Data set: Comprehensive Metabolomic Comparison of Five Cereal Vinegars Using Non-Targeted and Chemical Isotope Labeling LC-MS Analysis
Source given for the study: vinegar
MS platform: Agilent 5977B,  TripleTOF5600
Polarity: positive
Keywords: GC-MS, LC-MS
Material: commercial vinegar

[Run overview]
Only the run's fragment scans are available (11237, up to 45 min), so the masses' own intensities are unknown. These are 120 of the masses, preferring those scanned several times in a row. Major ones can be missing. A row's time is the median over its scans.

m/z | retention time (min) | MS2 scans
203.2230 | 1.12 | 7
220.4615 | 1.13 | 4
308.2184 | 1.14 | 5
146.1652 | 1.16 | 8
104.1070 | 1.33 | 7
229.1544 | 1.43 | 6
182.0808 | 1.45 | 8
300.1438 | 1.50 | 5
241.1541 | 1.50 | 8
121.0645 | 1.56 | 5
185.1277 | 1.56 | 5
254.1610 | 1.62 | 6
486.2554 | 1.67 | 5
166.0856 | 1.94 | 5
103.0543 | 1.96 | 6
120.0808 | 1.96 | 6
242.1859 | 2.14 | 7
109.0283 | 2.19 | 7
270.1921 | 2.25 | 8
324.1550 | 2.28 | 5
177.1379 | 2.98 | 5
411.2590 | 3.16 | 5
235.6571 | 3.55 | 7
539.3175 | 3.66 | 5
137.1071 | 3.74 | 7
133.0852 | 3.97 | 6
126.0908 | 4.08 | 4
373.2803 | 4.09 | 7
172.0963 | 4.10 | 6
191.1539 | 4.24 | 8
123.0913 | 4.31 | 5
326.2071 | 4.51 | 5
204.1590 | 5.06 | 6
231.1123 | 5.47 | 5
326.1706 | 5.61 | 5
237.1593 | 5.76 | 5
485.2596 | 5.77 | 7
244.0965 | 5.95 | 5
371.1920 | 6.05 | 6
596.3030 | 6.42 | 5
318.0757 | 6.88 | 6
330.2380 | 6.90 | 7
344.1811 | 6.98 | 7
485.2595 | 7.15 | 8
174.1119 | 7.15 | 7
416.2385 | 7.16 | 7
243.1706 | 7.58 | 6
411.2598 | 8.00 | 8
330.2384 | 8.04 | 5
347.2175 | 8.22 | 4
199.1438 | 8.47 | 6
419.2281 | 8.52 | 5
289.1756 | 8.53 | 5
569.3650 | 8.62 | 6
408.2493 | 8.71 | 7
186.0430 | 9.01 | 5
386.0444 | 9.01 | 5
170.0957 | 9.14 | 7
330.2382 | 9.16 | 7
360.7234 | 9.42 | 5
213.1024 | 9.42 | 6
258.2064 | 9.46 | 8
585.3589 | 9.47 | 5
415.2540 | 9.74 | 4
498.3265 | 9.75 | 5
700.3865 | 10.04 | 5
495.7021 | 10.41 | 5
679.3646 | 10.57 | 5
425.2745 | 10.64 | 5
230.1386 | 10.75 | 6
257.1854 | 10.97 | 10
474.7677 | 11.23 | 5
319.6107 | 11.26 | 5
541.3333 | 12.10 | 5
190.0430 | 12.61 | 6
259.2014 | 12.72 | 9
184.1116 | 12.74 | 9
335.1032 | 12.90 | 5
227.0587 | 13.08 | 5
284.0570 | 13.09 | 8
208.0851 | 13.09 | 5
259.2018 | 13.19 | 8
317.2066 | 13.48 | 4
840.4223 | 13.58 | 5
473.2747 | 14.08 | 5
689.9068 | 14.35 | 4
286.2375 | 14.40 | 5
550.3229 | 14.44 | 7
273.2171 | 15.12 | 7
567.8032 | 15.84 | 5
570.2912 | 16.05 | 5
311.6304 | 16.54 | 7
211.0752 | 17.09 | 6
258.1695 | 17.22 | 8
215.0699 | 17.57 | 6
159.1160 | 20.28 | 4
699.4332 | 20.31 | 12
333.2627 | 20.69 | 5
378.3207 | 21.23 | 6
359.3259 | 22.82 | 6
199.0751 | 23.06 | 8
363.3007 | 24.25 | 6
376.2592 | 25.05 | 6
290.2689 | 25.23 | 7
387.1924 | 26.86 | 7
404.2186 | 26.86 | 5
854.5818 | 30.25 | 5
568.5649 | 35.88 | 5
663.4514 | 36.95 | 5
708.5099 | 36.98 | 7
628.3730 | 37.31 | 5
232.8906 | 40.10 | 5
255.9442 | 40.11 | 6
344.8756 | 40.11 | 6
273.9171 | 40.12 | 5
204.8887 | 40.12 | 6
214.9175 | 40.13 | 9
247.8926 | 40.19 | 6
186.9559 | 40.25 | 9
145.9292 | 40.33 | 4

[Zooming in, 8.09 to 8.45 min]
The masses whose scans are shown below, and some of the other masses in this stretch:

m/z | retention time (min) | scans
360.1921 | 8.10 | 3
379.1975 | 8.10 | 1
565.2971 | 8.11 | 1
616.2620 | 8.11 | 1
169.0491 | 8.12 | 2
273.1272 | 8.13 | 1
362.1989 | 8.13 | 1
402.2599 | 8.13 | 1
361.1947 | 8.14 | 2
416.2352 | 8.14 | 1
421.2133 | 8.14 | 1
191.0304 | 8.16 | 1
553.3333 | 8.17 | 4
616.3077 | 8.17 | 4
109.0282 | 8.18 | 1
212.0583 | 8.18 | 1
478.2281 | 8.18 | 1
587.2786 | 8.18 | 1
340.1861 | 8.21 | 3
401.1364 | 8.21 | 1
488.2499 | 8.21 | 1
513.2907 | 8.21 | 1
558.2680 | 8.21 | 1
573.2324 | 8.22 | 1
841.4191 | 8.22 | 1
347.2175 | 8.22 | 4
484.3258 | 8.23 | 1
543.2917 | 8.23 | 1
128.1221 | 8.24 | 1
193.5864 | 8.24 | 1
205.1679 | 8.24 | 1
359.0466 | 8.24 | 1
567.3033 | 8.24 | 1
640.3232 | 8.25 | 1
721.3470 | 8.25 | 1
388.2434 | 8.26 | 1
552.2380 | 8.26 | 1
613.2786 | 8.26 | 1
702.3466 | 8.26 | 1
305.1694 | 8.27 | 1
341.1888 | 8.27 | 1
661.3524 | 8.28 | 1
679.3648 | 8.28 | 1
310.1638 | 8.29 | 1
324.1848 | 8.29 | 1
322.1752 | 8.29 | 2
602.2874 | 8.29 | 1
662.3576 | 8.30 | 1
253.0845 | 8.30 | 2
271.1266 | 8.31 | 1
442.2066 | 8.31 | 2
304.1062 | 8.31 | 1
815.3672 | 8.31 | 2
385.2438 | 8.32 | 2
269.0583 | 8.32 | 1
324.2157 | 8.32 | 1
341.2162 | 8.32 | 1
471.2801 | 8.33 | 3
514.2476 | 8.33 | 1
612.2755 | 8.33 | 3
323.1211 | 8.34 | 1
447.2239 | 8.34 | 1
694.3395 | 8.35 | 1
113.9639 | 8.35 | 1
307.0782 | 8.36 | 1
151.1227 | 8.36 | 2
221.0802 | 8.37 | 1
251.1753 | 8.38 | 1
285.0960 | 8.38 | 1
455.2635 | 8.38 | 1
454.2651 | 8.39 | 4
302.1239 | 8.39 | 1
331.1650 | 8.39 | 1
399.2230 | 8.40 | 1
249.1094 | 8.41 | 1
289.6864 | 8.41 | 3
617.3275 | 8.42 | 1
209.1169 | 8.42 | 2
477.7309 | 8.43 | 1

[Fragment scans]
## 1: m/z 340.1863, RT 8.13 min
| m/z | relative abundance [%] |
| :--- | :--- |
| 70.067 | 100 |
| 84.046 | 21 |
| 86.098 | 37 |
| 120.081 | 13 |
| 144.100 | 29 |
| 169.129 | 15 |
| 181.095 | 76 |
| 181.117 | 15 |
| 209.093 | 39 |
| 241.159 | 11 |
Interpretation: Best ion formula, uncertain: C16H26N3O5+. The call may need more than this one scan.

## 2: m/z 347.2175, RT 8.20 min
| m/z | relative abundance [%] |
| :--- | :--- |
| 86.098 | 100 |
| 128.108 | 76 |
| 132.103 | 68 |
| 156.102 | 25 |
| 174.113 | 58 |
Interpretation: Composition C16H31N2O6+; not identified further. (p = 1.00). Likely class: Carboxylic acids and derivatives.
Peaks:
  128.108 C7H14NO+
  132.103 C6H14NO2+
  156.102 C8H14NO2+
  174.113 C8H16NO3+

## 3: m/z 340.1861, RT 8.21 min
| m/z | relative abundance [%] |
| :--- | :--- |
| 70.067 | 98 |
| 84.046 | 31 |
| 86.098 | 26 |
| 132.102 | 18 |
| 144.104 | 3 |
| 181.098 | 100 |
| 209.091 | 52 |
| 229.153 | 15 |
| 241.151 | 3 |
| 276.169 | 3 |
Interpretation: Best ion formula, uncertain: C16H26N3O5+. Another ion of the same compound would help confirm this. (p = 0.86).
Peaks:
  86.098 C5H12N+
  132.102 C6H14NO2+
  181.098 C9H13N2O2+
  209.091 C10H13N2O3+

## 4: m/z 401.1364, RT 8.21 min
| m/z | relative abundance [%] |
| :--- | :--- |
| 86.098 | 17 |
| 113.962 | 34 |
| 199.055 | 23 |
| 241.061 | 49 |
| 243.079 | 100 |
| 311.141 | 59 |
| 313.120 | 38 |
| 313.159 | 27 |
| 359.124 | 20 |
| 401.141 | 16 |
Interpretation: Small ions: 86.098 C5H12N+.

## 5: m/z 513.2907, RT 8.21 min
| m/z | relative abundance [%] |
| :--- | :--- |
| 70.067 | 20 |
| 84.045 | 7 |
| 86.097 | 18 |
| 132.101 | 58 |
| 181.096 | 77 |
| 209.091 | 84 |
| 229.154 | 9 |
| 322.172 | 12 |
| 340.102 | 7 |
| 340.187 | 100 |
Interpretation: Small ions: 86.097 C5H12N+, 84.045 C4H6NO+.

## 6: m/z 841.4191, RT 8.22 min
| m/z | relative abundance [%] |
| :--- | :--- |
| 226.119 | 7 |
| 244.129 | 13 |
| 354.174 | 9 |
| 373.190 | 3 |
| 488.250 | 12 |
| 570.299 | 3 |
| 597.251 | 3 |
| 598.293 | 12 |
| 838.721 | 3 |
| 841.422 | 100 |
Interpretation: Ion C39H57N10O11+, likely [M+H]+ of C39H56N10O11; structure open. (p = 0.74). Likely class: Polypeptides.
Possible structures for C39H56N10O11 [M+H]+ (probability):
  NC(=O)CCC(NC(=O)C1CCCN1C(=O)C(Cc1ccccc1)NC(=O)C1CCCN1C(=O)C(CCC(N)=O)NC(=O)C(CCC(N)=O)NC(=O)C1CCCN1)C(=O)O (0.38)
  NC(=O)CCC(NC(=O)C1CCCN1)C(=O)NC(CCC(N)=O)C(=O)N1CCCC1C(=O)NC(CCC(N)=O)C(=O)N1CCCC1C(=O)NC(Cc1ccccc1)C(=O)O (0.23)
  COc1ccc2c(CC(=O)NC(CCCN=C(N)N)C(=O)N3CCCC3C(=O)NC(CCCCN)C(=O)N3CCCC3C(=O)NC(CCC(N)=O)C(=O)O)cc(=O)oc2c1 (0.04)
  other (0.35)
Peaks:
  226.119 C10H16N3O3+
  244.129 C10H18N3O4+
  841.422 precursor

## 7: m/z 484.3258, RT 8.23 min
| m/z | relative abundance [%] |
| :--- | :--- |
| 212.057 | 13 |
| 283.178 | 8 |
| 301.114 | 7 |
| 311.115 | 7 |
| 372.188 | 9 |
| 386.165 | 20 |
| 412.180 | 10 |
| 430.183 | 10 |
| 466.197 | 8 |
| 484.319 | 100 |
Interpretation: Unknown.

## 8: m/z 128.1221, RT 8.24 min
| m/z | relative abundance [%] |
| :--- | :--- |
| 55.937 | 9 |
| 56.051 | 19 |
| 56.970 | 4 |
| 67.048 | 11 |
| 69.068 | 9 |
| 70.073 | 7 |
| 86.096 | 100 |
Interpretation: Unassigned.

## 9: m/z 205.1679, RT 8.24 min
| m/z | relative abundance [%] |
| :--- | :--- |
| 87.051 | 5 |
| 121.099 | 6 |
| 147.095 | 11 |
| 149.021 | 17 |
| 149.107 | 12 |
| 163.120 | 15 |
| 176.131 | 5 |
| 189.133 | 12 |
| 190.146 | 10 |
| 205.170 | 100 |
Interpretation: Best ion formula, uncertain: C13H21N2+. A better scan would help confirm this.

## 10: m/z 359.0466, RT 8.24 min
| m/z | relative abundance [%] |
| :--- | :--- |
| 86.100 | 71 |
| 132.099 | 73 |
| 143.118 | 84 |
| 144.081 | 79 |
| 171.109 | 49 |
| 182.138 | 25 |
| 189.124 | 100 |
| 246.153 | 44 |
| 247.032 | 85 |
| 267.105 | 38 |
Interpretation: Small ions: 144.081 C10H10N+.

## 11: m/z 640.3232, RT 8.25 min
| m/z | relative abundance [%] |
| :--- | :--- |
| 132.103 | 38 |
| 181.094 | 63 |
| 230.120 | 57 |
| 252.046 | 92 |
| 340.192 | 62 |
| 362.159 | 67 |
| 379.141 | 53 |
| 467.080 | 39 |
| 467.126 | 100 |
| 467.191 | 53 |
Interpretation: Small ions: 132.103 C6H14NO2+.

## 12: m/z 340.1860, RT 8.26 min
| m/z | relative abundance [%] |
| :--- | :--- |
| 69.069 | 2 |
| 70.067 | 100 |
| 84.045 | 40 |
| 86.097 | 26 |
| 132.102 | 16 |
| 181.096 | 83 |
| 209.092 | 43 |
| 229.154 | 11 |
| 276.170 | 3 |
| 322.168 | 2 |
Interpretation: Composition C16H26N3O5+; not identified further. (p = 1.00).
Peaks:
  84.045 C4H6NO+
  86.097 C5H12N+
  132.102 C6H14NO2+
  181.096 C9H13N2O2+
  209.092 C10H13N2O3+
  229.154 C11H21N2O3+

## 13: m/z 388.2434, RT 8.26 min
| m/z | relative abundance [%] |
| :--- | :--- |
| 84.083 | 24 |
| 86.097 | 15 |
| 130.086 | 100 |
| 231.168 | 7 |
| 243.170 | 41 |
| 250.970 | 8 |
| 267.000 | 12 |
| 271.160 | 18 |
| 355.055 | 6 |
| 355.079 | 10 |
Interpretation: Composition C18H34N3O6+; not identified further. Another ion of the same compound would help confirm this. (p = 0.97).
Peaks:
  86.097 C5H12N+
  130.086 C6H12NO2+
  243.170 C12H23N2O3+

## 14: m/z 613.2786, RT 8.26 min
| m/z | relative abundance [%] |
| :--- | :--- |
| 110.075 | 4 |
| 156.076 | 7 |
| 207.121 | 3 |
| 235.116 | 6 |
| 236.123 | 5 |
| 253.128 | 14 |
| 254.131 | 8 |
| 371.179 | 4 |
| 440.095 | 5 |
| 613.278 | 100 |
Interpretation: Ion C29H38N7O8+, likely [M+H]+ of C29H37N7O8; structure open. What was isolated is the M+1 isotope of that ion. (p = 0.88)

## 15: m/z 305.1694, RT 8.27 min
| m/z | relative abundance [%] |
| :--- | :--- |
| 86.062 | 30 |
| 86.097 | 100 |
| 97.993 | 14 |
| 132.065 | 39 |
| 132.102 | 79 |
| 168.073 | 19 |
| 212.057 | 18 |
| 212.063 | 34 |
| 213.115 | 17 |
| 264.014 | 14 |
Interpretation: Best ion formula, uncertain: C13H25N2O6+. (p = 0.66). Likely class: Carboxylic acids and derivatives.
Peaks:
  86.097 C5H12N+
  132.065 C5H10NO3+
  132.102 C6H14NO2+

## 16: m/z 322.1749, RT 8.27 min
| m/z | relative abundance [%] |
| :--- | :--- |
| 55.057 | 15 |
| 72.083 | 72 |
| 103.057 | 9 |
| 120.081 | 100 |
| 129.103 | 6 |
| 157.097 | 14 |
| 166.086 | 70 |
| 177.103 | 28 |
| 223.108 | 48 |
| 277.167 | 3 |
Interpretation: [M+H]+ of C16H23N3O4; probably Val-Gly-Phe, CC(C)C(N)C(=O)NCC(=O)NC(Cc1ccccc1)C(=O)O or a near isomer. (p = 0.71). Likely class: Polypeptides.
Peaks:
  120.081 C8H10N+
  129.103 C6H13N2O+
  157.097 C7H13N2O2+
  166.086 C9H12NO2+
  177.103 C10H13N2O+
  223.108 C11H15N2O3+ (loss of C5H9NO)

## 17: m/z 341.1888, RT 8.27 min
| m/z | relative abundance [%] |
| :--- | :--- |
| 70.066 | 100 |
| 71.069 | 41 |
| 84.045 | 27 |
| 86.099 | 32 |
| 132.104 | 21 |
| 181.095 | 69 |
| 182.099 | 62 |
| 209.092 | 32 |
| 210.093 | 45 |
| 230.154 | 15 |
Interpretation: Composition C16H26N3O5+; not identified further. What was isolated is the M+1 isotope of that ion. (p = 0.93)

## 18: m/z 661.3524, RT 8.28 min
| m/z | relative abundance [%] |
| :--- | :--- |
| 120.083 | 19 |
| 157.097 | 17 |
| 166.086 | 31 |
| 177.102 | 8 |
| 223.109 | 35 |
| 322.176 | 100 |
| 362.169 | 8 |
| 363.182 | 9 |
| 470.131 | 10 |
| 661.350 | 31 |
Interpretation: Composition C32H49N6O9+; not identified further. Another ion of the same compound would help confirm this. (p = 0.94).
Peaks:
  157.097 C7H13N2O2+
  166.086 C9H12NO2+
  177.102 C10H13N2O+
  223.109 C11H15N2O3+
  322.176 C16H24N3O4+
  362.169 C13H24N5O7+
  661.350 precursor

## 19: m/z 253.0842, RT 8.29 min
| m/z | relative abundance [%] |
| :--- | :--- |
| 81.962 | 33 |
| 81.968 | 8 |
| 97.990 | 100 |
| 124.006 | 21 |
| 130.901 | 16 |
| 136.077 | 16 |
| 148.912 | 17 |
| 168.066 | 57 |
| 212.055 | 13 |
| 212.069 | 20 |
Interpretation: Small ions: 168.066 C8H10NO3+, 136.077 C8H10NO+.

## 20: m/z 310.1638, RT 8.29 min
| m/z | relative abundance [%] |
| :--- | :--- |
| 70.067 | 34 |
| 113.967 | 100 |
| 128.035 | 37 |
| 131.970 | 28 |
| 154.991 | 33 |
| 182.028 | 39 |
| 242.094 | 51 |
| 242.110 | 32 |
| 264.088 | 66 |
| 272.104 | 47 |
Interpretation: Small ions: 128.035 C5H6NO3+.

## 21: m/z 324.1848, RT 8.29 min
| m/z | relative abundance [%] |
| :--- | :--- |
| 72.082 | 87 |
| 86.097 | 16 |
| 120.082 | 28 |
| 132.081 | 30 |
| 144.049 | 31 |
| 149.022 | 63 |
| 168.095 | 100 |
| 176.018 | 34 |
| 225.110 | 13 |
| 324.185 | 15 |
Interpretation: Small ions: 132.081 C9H10N+, 86.097 C5H12N+.

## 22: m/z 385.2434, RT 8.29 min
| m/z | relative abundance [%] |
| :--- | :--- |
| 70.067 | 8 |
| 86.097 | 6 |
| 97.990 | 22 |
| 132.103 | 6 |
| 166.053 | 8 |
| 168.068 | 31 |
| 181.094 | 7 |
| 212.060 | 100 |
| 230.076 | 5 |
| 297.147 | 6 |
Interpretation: Best ion formula, uncertain: C18H33N4O5+. The call may need more than this one scan. Some main peaks are unassigned, so the spectrum may be mixed.

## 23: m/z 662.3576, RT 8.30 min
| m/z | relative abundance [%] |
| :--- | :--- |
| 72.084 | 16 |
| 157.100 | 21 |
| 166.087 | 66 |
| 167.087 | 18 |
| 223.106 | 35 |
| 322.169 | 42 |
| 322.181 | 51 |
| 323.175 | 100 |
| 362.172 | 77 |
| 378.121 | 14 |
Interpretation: Small ions: 167.087 C13H11+.

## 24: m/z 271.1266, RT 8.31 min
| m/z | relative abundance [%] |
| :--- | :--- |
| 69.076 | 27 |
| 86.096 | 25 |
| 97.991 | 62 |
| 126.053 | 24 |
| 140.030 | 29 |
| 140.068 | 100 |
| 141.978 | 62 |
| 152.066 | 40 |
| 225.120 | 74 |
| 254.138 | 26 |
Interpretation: Small ions: 86.096 C5H12N+.

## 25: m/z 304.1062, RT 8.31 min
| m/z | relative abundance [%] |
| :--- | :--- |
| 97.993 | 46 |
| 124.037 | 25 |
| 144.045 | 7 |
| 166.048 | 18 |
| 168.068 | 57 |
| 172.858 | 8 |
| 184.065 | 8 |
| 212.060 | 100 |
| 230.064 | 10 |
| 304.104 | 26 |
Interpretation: Unassigned.

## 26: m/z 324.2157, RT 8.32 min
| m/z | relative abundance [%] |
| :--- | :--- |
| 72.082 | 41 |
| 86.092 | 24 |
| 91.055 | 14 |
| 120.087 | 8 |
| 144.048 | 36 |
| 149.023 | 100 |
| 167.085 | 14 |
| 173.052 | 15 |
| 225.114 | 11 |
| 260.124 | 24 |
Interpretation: Composition C18H30NO4+; not identified further. (p = 0.91). Likely class: Benzene and substituted derivatives.
Peaks:
  91.055 C7H7+
  149.023 C8H5O3+
  167.085 C13H11+
  225.114 C12H17O4+ (loss of C6H13N)

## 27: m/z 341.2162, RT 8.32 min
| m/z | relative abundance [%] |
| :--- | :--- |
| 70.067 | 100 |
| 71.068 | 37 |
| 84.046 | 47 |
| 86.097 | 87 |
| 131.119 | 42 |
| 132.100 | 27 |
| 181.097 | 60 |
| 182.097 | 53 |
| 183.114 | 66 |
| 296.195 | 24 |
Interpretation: Precursor loses CH3NO to 296.195. Small ions: 131.119 C6H15N2O+, 86.097 C5H12N+.

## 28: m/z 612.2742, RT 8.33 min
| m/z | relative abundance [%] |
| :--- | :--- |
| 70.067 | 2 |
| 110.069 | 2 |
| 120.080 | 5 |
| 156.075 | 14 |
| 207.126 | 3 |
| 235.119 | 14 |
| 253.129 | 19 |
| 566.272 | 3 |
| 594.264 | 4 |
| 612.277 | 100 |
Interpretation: Ion C29H38N7O8+, likely [M+H]+ of C29H37N7O8; structure open. (p = 0.98).
Peaks:
  207.126 C12H17NO2+•
  566.272 C28H36N7O6+ (loss of CH2O2)
  612.277 precursor

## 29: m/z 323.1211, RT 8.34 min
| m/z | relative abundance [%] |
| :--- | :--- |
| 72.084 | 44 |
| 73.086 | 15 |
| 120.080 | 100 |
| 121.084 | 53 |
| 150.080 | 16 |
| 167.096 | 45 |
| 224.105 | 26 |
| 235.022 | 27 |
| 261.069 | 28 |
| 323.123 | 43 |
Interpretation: Composition C13H20N2NaO6+; not identified further. Another ion of the same compound would help confirm this.

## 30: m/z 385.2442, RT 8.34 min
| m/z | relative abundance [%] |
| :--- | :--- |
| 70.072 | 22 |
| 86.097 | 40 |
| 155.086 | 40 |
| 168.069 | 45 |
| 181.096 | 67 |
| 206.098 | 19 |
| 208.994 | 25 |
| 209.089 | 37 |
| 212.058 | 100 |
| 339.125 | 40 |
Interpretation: Small ions: 155.086 C12H11+, 86.097 C5H12N+.

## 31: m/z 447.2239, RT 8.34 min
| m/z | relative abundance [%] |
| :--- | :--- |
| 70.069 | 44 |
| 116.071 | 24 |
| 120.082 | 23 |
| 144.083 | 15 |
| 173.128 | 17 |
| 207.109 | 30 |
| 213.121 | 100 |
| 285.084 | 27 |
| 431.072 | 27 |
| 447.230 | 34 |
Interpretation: Best ion formula, uncertain: C22H31N4O6+. (p = 0.62).
Peaks:
  116.071 C5H10NO2+
  120.082 C8H10N+
  173.128 C8H17N2O2+
  207.109 C6H15N4O4+
  213.121 C5H17N4O5+
  285.084 C10H13N4O6+
  447.230 precursor

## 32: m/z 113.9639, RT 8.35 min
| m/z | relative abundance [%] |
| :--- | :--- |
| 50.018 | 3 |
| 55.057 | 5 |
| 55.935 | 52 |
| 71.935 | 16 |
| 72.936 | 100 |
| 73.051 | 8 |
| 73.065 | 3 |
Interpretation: Likely inorganic or metal-containing ion. (p = 0.80)

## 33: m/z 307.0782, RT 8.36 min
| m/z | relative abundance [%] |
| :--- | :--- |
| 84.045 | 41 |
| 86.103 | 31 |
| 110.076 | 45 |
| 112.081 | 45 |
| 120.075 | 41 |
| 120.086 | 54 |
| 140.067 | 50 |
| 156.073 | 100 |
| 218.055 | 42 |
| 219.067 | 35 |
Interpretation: Small ions: 84.045 C4H6NO+.

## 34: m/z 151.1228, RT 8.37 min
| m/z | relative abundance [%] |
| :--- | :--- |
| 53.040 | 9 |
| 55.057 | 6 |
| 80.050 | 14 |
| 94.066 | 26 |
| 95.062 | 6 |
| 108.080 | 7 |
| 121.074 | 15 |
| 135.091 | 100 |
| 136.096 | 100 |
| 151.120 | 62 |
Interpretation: Small ions: 94.066 C6H8N+, 80.050 C5H6N+.

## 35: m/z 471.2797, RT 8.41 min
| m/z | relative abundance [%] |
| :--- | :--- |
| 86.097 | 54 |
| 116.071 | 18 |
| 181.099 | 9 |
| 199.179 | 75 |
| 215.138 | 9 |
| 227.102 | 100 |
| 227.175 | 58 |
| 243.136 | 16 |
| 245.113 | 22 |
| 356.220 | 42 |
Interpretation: Ion C22H39N4O7+, likely [M+H]+ of C22H38N4O7; structure open. (p = 0.98).
Peaks:
  86.097 C5H12N+
  116.071 C5H10NO2+
  181.099 C9H13N2O2+
  215.138 C10H19N2O3+
  227.102 C10H15N2O4+
  227.175 C12H23N2O2+
  243.136 C11H19N2O4+
  245.113 C10H17N2O5+
  356.220 C17H30N3O5+

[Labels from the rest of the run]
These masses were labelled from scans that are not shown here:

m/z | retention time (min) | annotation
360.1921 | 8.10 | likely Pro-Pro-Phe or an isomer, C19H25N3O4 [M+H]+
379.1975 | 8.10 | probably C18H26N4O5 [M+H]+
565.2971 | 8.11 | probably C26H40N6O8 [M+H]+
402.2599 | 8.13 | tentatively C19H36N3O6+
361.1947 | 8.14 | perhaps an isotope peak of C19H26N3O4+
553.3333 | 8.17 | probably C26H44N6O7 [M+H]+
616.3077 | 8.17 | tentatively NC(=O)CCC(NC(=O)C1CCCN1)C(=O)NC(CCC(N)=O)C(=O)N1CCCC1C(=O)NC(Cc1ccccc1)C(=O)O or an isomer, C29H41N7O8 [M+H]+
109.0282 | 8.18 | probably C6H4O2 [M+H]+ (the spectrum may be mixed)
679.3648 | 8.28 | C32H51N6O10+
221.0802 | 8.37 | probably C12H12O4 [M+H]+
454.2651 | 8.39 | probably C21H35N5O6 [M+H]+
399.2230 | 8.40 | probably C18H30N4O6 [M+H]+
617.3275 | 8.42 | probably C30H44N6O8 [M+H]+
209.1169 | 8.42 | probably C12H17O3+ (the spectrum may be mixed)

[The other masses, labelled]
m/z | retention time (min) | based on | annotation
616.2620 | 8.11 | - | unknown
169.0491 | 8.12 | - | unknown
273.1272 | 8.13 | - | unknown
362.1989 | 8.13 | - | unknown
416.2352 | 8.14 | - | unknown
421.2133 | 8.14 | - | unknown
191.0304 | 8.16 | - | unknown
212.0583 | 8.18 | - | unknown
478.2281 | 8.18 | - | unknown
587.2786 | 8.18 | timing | probably [M+Na]+ of the molecule that gives 565.2971 (C26H40N6O8)
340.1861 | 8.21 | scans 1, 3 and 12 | tentatively C16H26N3O5+
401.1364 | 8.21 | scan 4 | unknown
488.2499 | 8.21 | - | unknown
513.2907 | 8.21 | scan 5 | unknown
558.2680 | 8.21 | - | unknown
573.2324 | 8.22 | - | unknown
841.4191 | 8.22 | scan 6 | probably C39H56N10O11 [M+H]+
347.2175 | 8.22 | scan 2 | C16H31N2O6+
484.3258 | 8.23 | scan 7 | unknown
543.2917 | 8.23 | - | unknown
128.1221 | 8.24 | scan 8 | unknown
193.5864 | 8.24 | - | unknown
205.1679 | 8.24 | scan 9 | tentatively C13H21N2+
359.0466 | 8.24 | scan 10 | unknown
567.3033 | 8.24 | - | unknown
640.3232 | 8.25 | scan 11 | unknown
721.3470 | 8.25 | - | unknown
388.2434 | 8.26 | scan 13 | probably C18H34N3O6+
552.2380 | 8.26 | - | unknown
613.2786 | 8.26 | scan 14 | perhaps an isotope peak of C29H38N7O8+
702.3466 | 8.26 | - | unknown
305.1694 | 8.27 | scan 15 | tentatively C13H25N2O6+
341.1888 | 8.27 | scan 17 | perhaps an isotope peak of C16H26N3O5+
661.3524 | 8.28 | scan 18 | probably C32H49N6O9+
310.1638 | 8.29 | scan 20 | unknown
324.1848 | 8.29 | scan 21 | unknown
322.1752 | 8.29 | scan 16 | likely Val-Gly-Phe or an isomer, C16H23N3O4 [M+H]+
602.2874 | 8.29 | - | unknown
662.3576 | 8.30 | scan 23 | unknown
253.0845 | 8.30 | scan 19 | unknown
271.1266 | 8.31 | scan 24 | unknown
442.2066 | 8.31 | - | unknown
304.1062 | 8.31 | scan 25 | unknown
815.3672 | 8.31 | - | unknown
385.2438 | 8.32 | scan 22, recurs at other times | tentatively C18H33N4O5+ (the spectrum may be mixed) (perhaps background, or a peak's tail)
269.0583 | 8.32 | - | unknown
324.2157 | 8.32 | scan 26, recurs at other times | C18H30NO4+ (perhaps background, or a peak's tail)
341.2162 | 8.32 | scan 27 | unknown
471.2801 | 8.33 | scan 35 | probably C22H38N4O7 [M+H]+
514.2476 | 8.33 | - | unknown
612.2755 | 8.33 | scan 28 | probably C29H37N7O8 [M+H]+
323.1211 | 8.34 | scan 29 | probably C13H20N2NaO6+
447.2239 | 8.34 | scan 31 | tentatively C22H31N4O6+
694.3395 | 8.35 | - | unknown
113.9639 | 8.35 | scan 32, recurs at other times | probably an inorganic or metal-containing ion (perhaps background, or a peak's tail)
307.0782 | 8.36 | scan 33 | unknown
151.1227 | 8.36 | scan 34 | unknown
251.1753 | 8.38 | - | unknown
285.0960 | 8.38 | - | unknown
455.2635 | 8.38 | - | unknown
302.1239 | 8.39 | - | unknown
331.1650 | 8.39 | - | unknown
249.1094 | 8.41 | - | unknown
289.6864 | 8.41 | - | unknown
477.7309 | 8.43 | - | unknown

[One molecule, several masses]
- At 8.11 min, 2 masses probably come from one molecule, C26H40N6O8: 565.2971 [M+H]+ and 587.2786 [M+Na]+.